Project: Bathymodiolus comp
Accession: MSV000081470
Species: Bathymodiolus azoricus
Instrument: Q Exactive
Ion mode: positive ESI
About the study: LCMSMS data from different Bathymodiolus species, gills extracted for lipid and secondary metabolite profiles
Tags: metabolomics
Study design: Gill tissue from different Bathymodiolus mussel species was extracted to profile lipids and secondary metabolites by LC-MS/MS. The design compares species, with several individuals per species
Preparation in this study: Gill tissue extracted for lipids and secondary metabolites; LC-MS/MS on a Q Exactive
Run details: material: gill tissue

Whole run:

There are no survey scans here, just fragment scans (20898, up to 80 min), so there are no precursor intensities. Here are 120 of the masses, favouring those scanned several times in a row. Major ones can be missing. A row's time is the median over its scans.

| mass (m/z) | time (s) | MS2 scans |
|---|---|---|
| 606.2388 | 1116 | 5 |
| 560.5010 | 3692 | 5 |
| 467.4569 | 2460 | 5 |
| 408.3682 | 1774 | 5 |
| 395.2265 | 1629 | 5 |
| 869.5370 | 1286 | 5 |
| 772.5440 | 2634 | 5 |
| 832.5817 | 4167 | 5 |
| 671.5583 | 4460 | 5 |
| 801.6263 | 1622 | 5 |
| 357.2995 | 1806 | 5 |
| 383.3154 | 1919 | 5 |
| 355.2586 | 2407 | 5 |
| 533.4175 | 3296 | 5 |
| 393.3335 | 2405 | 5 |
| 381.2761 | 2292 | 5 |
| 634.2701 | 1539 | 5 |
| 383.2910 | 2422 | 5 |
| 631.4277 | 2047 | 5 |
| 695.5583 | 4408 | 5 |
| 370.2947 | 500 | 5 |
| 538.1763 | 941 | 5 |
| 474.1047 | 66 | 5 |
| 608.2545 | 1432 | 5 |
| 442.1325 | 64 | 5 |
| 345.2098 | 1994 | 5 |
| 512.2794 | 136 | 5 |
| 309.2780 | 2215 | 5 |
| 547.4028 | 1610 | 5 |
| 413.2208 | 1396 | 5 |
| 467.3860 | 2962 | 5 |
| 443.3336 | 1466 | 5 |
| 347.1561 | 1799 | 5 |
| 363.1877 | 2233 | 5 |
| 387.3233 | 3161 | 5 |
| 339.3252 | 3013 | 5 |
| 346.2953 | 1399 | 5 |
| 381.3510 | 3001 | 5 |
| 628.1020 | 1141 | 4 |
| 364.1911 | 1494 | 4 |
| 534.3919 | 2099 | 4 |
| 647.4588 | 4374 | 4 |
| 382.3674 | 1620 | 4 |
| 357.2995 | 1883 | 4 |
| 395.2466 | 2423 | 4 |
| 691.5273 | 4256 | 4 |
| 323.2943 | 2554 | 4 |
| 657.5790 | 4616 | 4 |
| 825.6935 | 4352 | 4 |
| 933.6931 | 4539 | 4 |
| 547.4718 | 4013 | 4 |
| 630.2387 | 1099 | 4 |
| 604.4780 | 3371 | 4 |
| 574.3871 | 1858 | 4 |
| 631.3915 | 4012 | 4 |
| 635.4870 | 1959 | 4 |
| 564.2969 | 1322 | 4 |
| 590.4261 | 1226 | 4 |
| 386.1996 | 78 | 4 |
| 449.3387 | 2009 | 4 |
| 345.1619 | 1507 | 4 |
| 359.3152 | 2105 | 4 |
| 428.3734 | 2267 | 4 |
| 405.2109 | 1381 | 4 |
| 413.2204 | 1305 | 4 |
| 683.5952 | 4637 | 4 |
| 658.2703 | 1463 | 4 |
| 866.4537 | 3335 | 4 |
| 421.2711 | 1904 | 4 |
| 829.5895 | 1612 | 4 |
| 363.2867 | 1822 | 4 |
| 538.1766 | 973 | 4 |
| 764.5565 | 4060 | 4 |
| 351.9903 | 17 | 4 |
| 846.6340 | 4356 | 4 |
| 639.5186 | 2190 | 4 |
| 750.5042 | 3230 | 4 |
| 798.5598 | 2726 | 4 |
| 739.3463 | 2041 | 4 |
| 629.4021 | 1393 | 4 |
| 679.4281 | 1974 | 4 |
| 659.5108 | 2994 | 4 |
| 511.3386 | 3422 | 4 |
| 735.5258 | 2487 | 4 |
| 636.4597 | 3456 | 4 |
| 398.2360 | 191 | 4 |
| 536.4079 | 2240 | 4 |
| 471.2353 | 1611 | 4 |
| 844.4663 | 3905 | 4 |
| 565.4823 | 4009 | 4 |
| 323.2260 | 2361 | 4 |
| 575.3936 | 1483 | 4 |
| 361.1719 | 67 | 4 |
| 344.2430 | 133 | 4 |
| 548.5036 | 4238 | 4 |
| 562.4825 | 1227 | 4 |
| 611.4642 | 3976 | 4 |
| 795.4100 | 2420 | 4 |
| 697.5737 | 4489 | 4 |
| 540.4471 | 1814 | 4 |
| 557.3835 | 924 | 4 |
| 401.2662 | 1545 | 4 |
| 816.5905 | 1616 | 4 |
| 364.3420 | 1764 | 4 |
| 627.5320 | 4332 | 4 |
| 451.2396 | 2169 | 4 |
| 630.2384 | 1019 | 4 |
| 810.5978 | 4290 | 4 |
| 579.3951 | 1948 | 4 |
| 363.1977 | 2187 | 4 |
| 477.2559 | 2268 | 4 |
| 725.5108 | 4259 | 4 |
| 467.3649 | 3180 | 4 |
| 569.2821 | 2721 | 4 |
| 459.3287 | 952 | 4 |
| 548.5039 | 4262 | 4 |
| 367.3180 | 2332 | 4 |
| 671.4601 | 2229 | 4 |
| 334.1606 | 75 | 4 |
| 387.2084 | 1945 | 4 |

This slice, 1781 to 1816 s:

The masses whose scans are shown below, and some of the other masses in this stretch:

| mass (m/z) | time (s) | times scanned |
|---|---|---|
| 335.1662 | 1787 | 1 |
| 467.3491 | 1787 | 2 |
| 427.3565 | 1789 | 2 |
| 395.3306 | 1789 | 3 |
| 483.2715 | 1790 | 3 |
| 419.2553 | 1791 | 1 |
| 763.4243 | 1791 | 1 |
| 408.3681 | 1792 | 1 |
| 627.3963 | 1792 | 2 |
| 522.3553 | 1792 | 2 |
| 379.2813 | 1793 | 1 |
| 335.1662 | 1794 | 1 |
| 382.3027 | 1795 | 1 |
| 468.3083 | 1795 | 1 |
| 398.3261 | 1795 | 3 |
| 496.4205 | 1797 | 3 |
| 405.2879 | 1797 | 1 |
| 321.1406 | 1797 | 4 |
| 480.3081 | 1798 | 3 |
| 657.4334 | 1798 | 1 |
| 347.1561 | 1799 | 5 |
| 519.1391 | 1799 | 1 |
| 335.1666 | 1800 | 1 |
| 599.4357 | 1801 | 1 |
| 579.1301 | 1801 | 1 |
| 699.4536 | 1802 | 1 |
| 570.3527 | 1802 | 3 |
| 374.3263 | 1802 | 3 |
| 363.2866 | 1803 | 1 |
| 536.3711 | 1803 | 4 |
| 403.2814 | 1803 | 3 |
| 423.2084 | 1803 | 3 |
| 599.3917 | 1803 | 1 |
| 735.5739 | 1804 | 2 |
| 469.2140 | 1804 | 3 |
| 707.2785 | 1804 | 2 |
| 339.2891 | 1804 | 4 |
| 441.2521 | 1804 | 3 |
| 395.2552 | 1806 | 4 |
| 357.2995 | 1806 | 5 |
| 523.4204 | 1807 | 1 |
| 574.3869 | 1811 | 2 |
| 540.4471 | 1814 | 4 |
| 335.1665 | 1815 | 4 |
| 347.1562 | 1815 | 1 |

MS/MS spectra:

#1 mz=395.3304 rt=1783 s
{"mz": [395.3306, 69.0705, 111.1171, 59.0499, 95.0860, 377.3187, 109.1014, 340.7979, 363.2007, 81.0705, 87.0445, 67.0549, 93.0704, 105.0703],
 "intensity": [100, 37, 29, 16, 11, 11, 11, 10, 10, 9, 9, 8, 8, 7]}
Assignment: Best ion formula, uncertain: C28H43O+.
Peak formulas, by exact mass:
  59.0499 C3H7O+
  67.0549 C5H7+
  69.0705 C5H9+
  81.0705 C6H9+
  93.0704 C7H9+
  95.0860 C7H11+
  105.0703 C8H9+
  109.1014 C8H13+
  111.1171 C8H15+
  395.3306 C28H43O+ precursor

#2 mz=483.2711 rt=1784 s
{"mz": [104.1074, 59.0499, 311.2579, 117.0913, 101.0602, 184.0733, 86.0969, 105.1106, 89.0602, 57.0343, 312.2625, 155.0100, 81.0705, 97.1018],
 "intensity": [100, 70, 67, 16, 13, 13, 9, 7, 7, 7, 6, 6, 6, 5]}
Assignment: Composition C22H44O9P+; not identified further. Class: Glycerophospholipids.
Peak formulas, by exact mass:
  57.0343 C3H5O+
  59.0499 C3H7O+
  81.0705 C6H9+
  89.0602 C4H9O2+
  97.1018 C7H13+
  101.0602 C5H9O2+
  117.0913 C6H13O2+
  155.0100 C3H8O5P+
  311.2579 C19H35O3+ (C3H9O6P lost)

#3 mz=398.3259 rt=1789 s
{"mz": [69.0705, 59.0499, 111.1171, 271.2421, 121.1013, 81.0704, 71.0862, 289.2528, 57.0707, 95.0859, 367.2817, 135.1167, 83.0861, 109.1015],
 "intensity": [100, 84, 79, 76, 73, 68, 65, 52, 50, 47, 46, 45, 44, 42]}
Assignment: Composition C23H44NO4+; not identified further.
Peak formulas, by exact mass:
  57.0707 C4H9+
  59.0499 C3H7O+
  69.0705 C5H9+
  71.0862 C5H11+
  81.0704 C6H9+
  83.0861 C6H11+
  95.0859 C7H11+
  109.1015 C8H13+
  111.1171 C8H15+
  121.1013 C9H13+
  135.1167 C10H15+
  271.2421 C20H31+
  289.2528 C20H33O+

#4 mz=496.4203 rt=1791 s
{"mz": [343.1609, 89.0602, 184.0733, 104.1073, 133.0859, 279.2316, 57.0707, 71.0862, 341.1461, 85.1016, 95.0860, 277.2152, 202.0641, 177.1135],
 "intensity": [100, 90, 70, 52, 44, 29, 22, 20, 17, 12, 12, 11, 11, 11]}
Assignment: Low-mass fragments fit 104.1073 C5H14NO+, 95.0860 C7H11+, 89.0602 C4H9O2+, 85.1016 C6H13+, 71.0862 C5H11+, 57.0707 C4H9+. No formula scored well. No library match.

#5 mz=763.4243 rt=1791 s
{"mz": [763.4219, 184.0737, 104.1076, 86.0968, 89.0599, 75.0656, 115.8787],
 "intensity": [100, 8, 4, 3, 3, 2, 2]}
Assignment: Low-mass fragments fit 104.1076 C5H14NO+, 89.0599 C4H9O2+, 86.0968 C5H12N+. No formula scored well. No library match.

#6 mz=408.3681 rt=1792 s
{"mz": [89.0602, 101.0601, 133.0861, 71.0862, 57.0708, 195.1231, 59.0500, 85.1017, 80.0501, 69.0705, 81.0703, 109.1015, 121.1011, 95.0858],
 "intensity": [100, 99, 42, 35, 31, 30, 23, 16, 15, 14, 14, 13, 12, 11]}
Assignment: C22H50NO5+; most likely C22H46O5 as [M+NH4]+. No structure assigned. Class: Organooxygen compounds.
Possible structures for C22H46O5 [M+NH4]+ (probability):
  2-[2-[2-(2-tetradecoxyethoxy)ethoxy]ethoxy]ethanol, CCCCCCCCCCCCCCOCCOCCOCCOCCO 0.45
  something else 0.55
Peak formulas, by exact mass:
  57.0708 C4H9+
  59.0500 C3H7O+
  69.0705 C5H9+
  71.0862 C5H11+
  81.0703 C6H9+
  85.1017 C6H13+
  95.0858 C7H11+
  101.0601 C5H9O2+
  109.1015 C8H13+
  121.1011 C9H13+
  195.1231 C8H19O5+

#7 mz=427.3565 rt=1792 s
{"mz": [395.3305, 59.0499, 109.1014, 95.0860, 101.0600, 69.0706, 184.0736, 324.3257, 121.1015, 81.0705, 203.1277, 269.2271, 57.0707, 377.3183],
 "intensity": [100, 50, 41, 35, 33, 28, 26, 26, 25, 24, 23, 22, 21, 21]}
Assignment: Composition C29H47O2+; not identified further.
Peak formulas, by exact mass:
  57.0707 C4H9+
  59.0499 C3H7O+
  69.0706 C5H9+
  81.0705 C6H9+
  95.0860 C7H11+
  101.0600 C5H9O2+
  109.1014 C8H13+
  121.1015 C9H13+
  269.2271 C20H29+ (C9H18O2 lost)
  395.3305 C28H43O+ (CH4O lost)

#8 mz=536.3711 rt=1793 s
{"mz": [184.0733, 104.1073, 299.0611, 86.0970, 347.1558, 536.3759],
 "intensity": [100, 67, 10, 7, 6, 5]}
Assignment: Fragments are those of a lysophosphatidylcholine. Mass fits LPC 19:1, C27H54NO7P, as [M+H]+.
Peak formulas, by exact mass:
  86.0970 C5H12N+
  104.1073 C5H14NO+
  184.0733 C5H15NO4P+
  536.3759 C27H55NO7P+ precursor

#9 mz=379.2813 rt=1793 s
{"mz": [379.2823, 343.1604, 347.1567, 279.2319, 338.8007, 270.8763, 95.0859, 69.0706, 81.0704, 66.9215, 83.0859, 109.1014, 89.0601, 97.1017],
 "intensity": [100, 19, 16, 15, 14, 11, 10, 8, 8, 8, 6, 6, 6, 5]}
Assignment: C21H40NaO4+; most likely C21H40O4 as [M+Na]+. No structure assigned.
Peak formulas, by exact mass:
  69.0706 C5H9+
  81.0704 C6H9+
  83.0859 C6H11+
  95.0859 C7H11+
  97.1017 C7H13+
  109.1014 C8H13+
  279.2319 C18H31O2+
  379.2823 C21H40NaO4+ precursor

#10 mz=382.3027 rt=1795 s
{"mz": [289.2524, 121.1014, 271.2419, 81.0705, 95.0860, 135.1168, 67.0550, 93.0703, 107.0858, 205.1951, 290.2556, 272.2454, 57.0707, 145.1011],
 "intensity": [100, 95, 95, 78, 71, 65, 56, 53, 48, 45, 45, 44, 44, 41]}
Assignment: A weak lead: MG 20:3, C23H40O4, [M+H]+. The selected precursor is its M+1 isotope peak.

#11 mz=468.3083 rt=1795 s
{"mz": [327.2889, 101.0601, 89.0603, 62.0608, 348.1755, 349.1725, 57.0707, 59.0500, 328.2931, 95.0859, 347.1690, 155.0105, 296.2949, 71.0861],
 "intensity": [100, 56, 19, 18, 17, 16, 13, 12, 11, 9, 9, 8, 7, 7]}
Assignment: Lipid: LPE 17:0 (C22H46NO7P, [M+H]+).
Peak formulas, by exact mass:
  57.0707 C4H9+
  59.0500 C3H7O+
  62.0608 C2H8NO+
  71.0861 C5H11+
  89.0603 C4H9O2+
  95.0859 C7H11+
  101.0601 C5H9O2+
  155.0105 C3H8O5P+
  296.2949 C19H38NO+ (C3H9O6P lost)
  327.2889 C20H39O3+ (C2H8NO4P lost)

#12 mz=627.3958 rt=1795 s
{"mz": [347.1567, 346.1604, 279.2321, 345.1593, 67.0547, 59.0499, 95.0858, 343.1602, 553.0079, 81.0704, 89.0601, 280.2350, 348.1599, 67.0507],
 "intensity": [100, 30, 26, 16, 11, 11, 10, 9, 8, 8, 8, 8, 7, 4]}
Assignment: Low-mass fragments fit 95.0858 C7H11+, 89.0601 C4H9O2+, 81.0704 C6H9+, 67.0547 C5H7+, 59.0499 C3H7O+. No formula scored well. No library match.

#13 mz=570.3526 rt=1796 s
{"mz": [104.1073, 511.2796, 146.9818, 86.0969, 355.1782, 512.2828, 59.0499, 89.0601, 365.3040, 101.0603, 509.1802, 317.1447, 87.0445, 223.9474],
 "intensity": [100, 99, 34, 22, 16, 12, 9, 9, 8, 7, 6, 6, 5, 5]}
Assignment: A weak lead: LPC 20:2, C28H54NO7P, [M+Na]+.
Peak formulas, by exact mass:
  59.0499 C3H7O+
  86.0969 C5H12N+
  87.0445 C4H7O2+
  101.0603 C5H9O2+
  104.1073 C5H14NO+
  146.9818 C2H5NaO4P+
  365.3040 C21H42NaO3+
  511.2796 C25H45NaO7P+ (C3H9N lost)

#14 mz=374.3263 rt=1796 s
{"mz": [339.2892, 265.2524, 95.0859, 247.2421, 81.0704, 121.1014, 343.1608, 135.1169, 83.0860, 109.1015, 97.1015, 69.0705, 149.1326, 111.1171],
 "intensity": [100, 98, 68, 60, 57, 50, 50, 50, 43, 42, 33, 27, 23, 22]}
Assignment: Composition C21H44NO4+; not identified further. Class: Glycerolipids.
Peak formulas, by exact mass:
  69.0705 C5H9+
  81.0704 C6H9+
  83.0860 C6H11+
  95.0859 C7H11+
  97.1015 C7H13+
  109.1015 C8H13+
  111.1171 C8H15+
  121.1014 C9H13+
  135.1169 C10H15+
  149.1326 C11H17+
  247.2421 C18H31+
  265.2524 C18H33O+
  339.2892 C21H39O3+ (H2O + NH3 lost)

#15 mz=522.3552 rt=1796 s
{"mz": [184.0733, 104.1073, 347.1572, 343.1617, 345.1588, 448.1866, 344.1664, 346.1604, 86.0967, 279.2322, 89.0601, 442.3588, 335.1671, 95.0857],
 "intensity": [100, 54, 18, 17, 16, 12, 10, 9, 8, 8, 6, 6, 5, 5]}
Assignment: LPC 18:1, C26H52NO7P, [M+H]+; lysophosphatidylcholine by its class-specific fragments. Double-bond position and branching are not determined.
Peak formulas, by exact mass:
  86.0967 C5H12N+
  95.0857 C7H11+
  104.1073 C5H14NO+
  184.0733 C5H15NO4P+
  279.2322 C18H31O2+

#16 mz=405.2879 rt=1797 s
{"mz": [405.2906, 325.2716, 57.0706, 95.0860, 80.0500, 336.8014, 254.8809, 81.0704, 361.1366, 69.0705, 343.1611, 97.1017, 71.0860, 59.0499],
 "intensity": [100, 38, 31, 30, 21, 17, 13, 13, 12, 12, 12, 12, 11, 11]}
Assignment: Low-mass fragments fit 97.1017 C7H13+, 95.0860 C7H11+, 81.0704 C6H9+, 80.0500 C5H6N+, 71.0860 C5H11+, 69.0705 C5H9+, 59.0499 C3H7O+, 57.0706 C4H9+. No formula scored well. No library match.

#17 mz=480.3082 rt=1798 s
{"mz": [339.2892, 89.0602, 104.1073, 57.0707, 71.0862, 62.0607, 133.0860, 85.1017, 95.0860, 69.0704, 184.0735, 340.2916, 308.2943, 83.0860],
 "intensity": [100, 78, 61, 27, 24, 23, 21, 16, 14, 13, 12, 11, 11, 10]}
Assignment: Composition C23H47NO7P+; not identified further. Class: Glycerophospholipids.
Peak formulas, by exact mass:
  57.0707 C4H9+
  62.0607 C2H8NO+
  69.0704 C5H9+
  71.0862 C5H11+
  83.0860 C6H11+
  85.1017 C6H13+
  89.0602 C4H9O2+
  95.0860 C7H11+
  104.1073 C5H14NO+
  133.0860 C6H13O3+
  184.0735 C5H15NO4P+
  308.2943 C20H38NO+ (C3H9O6P lost)
  339.2892 C21H39O3+ (C2H8NO4P lost)

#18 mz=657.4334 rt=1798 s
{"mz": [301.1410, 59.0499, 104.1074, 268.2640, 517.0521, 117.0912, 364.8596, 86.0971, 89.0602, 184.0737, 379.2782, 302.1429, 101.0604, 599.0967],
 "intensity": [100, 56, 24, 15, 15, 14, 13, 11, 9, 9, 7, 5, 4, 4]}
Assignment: Low-mass fragments fit 117.0912 C6H13O2+, 104.1074 C5H14NO+, 89.0602 C4H9O2+, 86.0971 C5H12N+, 59.0499 C3H7O+. No formula scored well. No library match.

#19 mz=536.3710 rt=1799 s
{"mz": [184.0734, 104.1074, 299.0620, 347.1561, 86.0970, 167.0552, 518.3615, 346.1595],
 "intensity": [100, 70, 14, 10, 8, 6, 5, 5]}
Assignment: lysophosphatidylcholine; LPC 19:1; C27H54NO7P; [M+H]+. The chain is known only by its carbons and double bonds.
Peak formulas, by exact mass:
  86.0970 C5H12N+
  104.1074 C5H14NO+
  184.0734 C5H15NO4P+
  518.3615 C27H53NO6P+ (H2O lost)

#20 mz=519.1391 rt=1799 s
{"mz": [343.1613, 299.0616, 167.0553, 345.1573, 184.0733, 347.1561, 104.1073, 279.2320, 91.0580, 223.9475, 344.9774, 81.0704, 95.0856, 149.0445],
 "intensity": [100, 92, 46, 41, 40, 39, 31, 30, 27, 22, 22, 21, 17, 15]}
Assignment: Likely metal adduct ion. A better scan would help confirm this.

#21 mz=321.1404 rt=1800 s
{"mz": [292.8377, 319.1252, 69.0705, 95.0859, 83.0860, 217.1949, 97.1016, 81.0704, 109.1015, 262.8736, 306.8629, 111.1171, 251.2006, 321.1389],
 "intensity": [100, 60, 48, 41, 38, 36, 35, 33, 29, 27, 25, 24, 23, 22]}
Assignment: Low-mass fragments fit 111.1171 C8H15+, 109.1015 C8H13+, 97.1016 C7H13+, 95.0859 C7H11+, 83.0860 C6H11+, 81.0704 C6H9+, 69.0705 C5H9+. No formula scored well. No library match.

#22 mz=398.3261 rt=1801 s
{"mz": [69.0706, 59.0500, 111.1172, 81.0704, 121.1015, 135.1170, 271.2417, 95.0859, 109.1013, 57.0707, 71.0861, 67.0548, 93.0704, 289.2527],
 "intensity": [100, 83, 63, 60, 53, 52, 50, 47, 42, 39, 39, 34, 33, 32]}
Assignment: Composition C23H44NO4+; not identified further.
Peak formulas, by exact mass:
  57.0707 C4H9+
  59.0500 C3H7O+
  67.0548 C5H7+
  69.0706 C5H9+
  71.0861 C5H11+
  81.0704 C6H9+
  93.0704 C7H9+
  95.0859 C7H11+
  109.1013 C8H13+
  111.1172 C8H15+
  121.1015 C9H13+
  135.1170 C10H15+
  271.2417 C20H31+
  289.2527 C20H33O+

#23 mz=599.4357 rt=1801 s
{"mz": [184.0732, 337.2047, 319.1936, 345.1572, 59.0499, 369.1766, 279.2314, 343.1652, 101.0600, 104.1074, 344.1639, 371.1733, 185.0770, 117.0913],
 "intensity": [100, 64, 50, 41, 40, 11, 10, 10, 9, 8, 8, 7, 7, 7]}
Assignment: Low-mass fragments fit 117.0913 C6H13O2+, 104.1074 C5H14NO+, 101.0600 C5H9O2+, 59.0499 C3H7O+. No formula scored well. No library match.

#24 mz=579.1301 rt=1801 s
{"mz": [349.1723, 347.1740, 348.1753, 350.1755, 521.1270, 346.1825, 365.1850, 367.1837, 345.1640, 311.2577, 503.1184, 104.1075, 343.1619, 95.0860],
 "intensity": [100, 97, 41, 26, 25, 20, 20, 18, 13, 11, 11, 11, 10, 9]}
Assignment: Low-mass fragments fit 104.1075 C5H14NO+, 95.0860 C7H11+. No formula scored well. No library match.

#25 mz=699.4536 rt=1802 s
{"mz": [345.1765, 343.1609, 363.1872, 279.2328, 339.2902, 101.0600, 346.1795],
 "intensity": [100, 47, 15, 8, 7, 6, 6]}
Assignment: Low-mass fragments fit 101.0600 C5H9O2+. Ranked ion formulas (unconfirmed): C35H63N4O10+ 0.08. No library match.

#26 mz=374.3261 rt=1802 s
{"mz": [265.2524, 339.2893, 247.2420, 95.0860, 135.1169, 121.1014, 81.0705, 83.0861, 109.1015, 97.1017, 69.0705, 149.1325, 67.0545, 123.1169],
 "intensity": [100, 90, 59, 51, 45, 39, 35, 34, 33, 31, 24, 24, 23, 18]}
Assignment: [M+NH4]+ of C21H40O4. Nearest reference: MG 18:1; the fit is partial. The chain is known only by its carbons and double bonds. (monoacylglycerol).
Peak formulas, by exact mass:
  81.0705 C6H9+
  83.0861 C6H11+
  95.0860 C7H11+
  97.1017 C7H13+
  109.1015 C8H13+
  121.1014 C9H13+
  123.1169 C9H15+
  135.1169 C10H15+
  149.1325 C11H17+
  247.2420 C18H31+
  265.2524 C18H33O+
  339.2893 C21H39O3+ (H2O + NH3 lost)

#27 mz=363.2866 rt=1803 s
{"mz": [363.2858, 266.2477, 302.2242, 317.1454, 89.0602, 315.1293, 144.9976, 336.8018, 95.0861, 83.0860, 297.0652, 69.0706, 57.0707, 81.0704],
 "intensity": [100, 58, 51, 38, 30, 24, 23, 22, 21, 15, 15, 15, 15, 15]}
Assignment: Low-mass fragments fit 95.0861 C7H11+, 89.0602 C4H9O2+, 83.0860 C6H11+, 81.0704 C6H9+, 69.0706 C5H9+, 57.0707 C4H9+. No formula scored well. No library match.

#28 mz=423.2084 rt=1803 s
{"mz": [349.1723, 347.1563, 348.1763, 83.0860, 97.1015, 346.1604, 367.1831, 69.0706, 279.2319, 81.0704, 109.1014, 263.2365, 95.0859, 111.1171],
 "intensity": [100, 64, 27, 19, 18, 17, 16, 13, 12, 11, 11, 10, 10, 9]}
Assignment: Losses from the precursor: C2H5NO2 to 348.1763. Low-mass fragments fit 111.1171 C8H15+, 109.1014 C8H13+, 97.1015 C7H13+, 95.0859 C7H11+, 83.0860 C6H11+, 81.0704 C6H9+, 69.0706 C5H9+. No formula scored well. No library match.

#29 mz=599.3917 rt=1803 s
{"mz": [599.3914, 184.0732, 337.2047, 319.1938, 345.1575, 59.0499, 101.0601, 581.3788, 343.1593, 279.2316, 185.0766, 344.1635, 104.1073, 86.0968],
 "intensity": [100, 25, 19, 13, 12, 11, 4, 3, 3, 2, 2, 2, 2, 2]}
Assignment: Low-mass fragments fit 104.1073 C5H14NO+, 101.0601 C5H9O2+, 86.0968 C5H12N+, 59.0499 C3H7O+. No formula scored well. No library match.

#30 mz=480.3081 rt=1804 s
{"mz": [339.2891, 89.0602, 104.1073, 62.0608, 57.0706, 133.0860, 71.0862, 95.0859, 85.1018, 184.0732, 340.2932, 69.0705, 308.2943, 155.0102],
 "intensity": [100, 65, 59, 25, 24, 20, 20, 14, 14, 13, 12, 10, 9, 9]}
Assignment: Composition C23H47NO7P+; not identified further. Class: Glycerophospholipids.
Peak formulas, by exact mass:
  57.0706 C4H9+
  62.0608 C2H8NO+
  69.0705 C5H9+
  71.0862 C5H11+
  85.1018 C6H13+
  89.0602 C4H9O2+
  95.0859 C7H11+
  104.1073 C5H14NO+
  133.0860 C6H13O3+
  155.0102 C3H8O5P+
  184.0732 C5H15NO4P+
  308.2943 C20H38NO+ (C3H9O6P lost)
  339.2891 C21H39O3+ (C2H8NO4P lost)

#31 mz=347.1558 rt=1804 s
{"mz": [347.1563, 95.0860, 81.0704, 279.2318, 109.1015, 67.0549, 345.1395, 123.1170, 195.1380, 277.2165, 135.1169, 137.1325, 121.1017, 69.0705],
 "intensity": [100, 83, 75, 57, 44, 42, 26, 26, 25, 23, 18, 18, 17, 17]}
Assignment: Low-mass fragments fit 137.1325 C10H17+, 135.1169 C10H15+, 123.1170 C9H15+, 121.1017 C9H13+, 109.1015 C8H13+, 95.0860 C7H11+, 81.0704 C6H9+, 69.0705 C5H9+, 67.0549 C5H7+. No formula scored well. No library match.

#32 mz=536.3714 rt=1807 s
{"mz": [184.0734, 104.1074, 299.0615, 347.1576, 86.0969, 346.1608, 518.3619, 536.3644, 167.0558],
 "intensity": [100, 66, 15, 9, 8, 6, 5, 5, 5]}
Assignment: LPC 19:1, C27H54NO7P, [M+H]+; lysophosphatidylcholine by its class-specific fragments. The chain is known only by its carbons and double bonds.
Peak formulas, by exact mass:
  86.0969 C5H12N+
  104.1074 C5H14NO+
  184.0734 C5H15NO4P+
  518.3619 C27H53NO6P+ (H2O lost)

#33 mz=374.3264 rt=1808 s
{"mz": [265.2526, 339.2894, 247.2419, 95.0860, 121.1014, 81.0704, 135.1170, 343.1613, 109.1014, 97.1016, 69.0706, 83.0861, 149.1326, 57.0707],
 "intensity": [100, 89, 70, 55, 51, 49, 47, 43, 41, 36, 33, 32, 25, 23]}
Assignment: Tentative: MG 18:1 (C21H40O4, [M+NH4]+). Class: monoacylglycerol.
Peak formulas, by exact mass:
  81.0704 C6H9+
  83.0861 C6H11+
  95.0860 C7H11+
  97.1016 C7H13+
  109.1014 C8H13+
  121.1014 C9H13+
  135.1170 C10H15+
  149.1326 C11H17+
  247.2419 C18H31+
  265.2526 C18H33O+
  339.2894 C21H39O3+ (H2O + NH3 lost)

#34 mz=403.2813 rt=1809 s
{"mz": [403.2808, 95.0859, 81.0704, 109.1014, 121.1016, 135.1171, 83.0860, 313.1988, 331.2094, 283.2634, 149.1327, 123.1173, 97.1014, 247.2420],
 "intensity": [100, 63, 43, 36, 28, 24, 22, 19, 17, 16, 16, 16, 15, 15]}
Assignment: Low-mass fragments fit 149.1327 C11H17+, 135.1171 C10H15+, 123.1173 C9H15+, 121.1016 C9H13+, 109.1014 C8H13+, 97.1014 C7H13+, 95.0859 C7H11+, 83.0860 C6H11+, 81.0704 C6H9+. Ranked ion formulas (unconfirmed): C23H40NaO4+ 0.09. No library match.

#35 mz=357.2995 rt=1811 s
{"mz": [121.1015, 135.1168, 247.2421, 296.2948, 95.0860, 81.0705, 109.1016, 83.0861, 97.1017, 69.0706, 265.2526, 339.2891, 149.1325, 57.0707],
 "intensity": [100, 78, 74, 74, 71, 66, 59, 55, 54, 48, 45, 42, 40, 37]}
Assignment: Comes out with scan 26, and together they fit one molecule, C21H40O4, as [M+NH4]+ there and [M+H]+ here. MG 18:1, C21H40O4, [M+H]+ (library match). Belongs to monoacylglycerol.
Peak formulas, by exact mass:
  57.0707 C4H9+
  69.0706 C5H9+
  81.0705 C6H9+
  83.0861 C6H11+
  95.0860 C7H11+
  97.1017 C7H13+
  109.1016 C8H13+
  121.1015 C9H13+
  135.1168 C10H15+
  149.1325 C11H17+
  247.2421 C18H31+
  265.2526 C18H33O+ (C3H8O3 lost)
  339.2891 C21H39O3+ (H2O lost)

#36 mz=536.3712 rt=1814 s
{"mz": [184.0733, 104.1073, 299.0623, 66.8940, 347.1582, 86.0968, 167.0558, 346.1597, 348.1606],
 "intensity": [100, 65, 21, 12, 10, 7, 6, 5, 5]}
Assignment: Fragments are those of a lysophosphatidylcholine. Mass fits LPC 19:1, C27H54NO7P, as [M+H]+.
Peak formulas, by exact mass:
  86.0968 C5H12N+
  104.1073 C5H14NO+
  184.0733 C5H15NO4P+

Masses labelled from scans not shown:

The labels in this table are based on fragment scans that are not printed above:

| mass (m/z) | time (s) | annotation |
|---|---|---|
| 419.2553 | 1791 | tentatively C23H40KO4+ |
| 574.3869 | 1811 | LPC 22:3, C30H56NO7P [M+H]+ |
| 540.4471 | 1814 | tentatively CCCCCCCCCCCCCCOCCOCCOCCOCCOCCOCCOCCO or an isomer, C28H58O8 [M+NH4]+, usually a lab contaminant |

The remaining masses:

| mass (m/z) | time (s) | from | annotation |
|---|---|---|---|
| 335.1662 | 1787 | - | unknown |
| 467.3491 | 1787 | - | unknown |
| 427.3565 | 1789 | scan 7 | C29H47O2+ |
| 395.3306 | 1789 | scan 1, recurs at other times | tentatively C28H43O+ (perhaps background, or a peak's tail) |
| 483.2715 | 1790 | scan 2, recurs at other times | C22H44O9P+ (perhaps background, or a peak's tail) |
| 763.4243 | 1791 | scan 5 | unknown |
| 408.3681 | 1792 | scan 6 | probably C22H46O5 [M+NH4]+ |
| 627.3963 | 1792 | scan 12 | unknown |
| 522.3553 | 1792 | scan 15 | LPC 18:1, C26H52NO7P [M+H]+ |
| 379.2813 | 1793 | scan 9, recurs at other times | probably C21H40O4 [M+Na]+ (perhaps background, or a peak's tail) |
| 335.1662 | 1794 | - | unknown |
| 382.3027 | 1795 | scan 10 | perhaps an isotope peak of C23H41O4+ |
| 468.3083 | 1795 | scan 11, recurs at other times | LPE 17:0, C22H46NO7P [M+H]+ (perhaps background, or a peak's tail) |
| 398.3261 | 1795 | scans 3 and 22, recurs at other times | C23H44NO4+ (perhaps background, or a peak's tail) |
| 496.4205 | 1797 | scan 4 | unknown |
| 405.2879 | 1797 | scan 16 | unknown |
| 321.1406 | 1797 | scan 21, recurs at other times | unknown (perhaps background, or a peak's tail) |
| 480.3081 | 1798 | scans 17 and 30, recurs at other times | C23H47NO7P+ (perhaps background, or a peak's tail) |
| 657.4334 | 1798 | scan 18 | unknown |
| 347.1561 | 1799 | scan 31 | unknown |
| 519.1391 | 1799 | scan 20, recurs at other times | probably a metal adduct ion (perhaps background, or a peak's tail) |
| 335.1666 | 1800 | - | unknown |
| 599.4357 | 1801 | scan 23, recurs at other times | unknown (perhaps background, or a peak's tail) |
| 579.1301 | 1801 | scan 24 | unknown |
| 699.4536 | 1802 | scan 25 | unknown |
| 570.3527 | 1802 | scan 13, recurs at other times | tentatively LPC 20:2, C28H54NO7P [M+Na]+ (perhaps background, or a peak's tail) |
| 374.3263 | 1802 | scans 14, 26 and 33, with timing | probably [M+NH4]+ of the molecule that gives 357.2995 (putatively MG 18:1) |
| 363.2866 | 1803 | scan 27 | unknown |
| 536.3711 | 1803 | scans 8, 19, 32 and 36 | LPC 19:1, C27H54NO7P [M+H]+ |
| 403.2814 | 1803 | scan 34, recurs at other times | unknown (perhaps background, or a peak's tail) |
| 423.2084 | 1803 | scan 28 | unknown |
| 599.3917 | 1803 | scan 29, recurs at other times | unknown (perhaps background, or a peak's tail) |
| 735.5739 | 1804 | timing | probably [2M+Na]+ of the molecule that gives 357.2995 (putatively MG 18:1) |
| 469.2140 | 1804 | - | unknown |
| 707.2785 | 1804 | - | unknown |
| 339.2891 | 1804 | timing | probably [M+H-H2O]+ of the molecule that gives 357.2995 (putatively MG 18:1) |
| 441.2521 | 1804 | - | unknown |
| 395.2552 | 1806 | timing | probably [M+K]+ of the molecule that gives 357.2995 (putatively MG 18:1) |
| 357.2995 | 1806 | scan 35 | putatively MG 18:1, C21H40O4 [M+H]+ |
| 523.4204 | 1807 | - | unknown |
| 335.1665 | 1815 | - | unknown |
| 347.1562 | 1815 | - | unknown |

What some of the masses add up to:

- At 1806 s, 5 masses probably come from one molecule, putatively MG 18:1 (C21H40O4): 357.2995 [M+H]+, 374.3263 [M+NH4]+, 395.2552 [M+K]+, 339.2891 [M+H-H2O]+ and 735.5739 [2M+Na]+.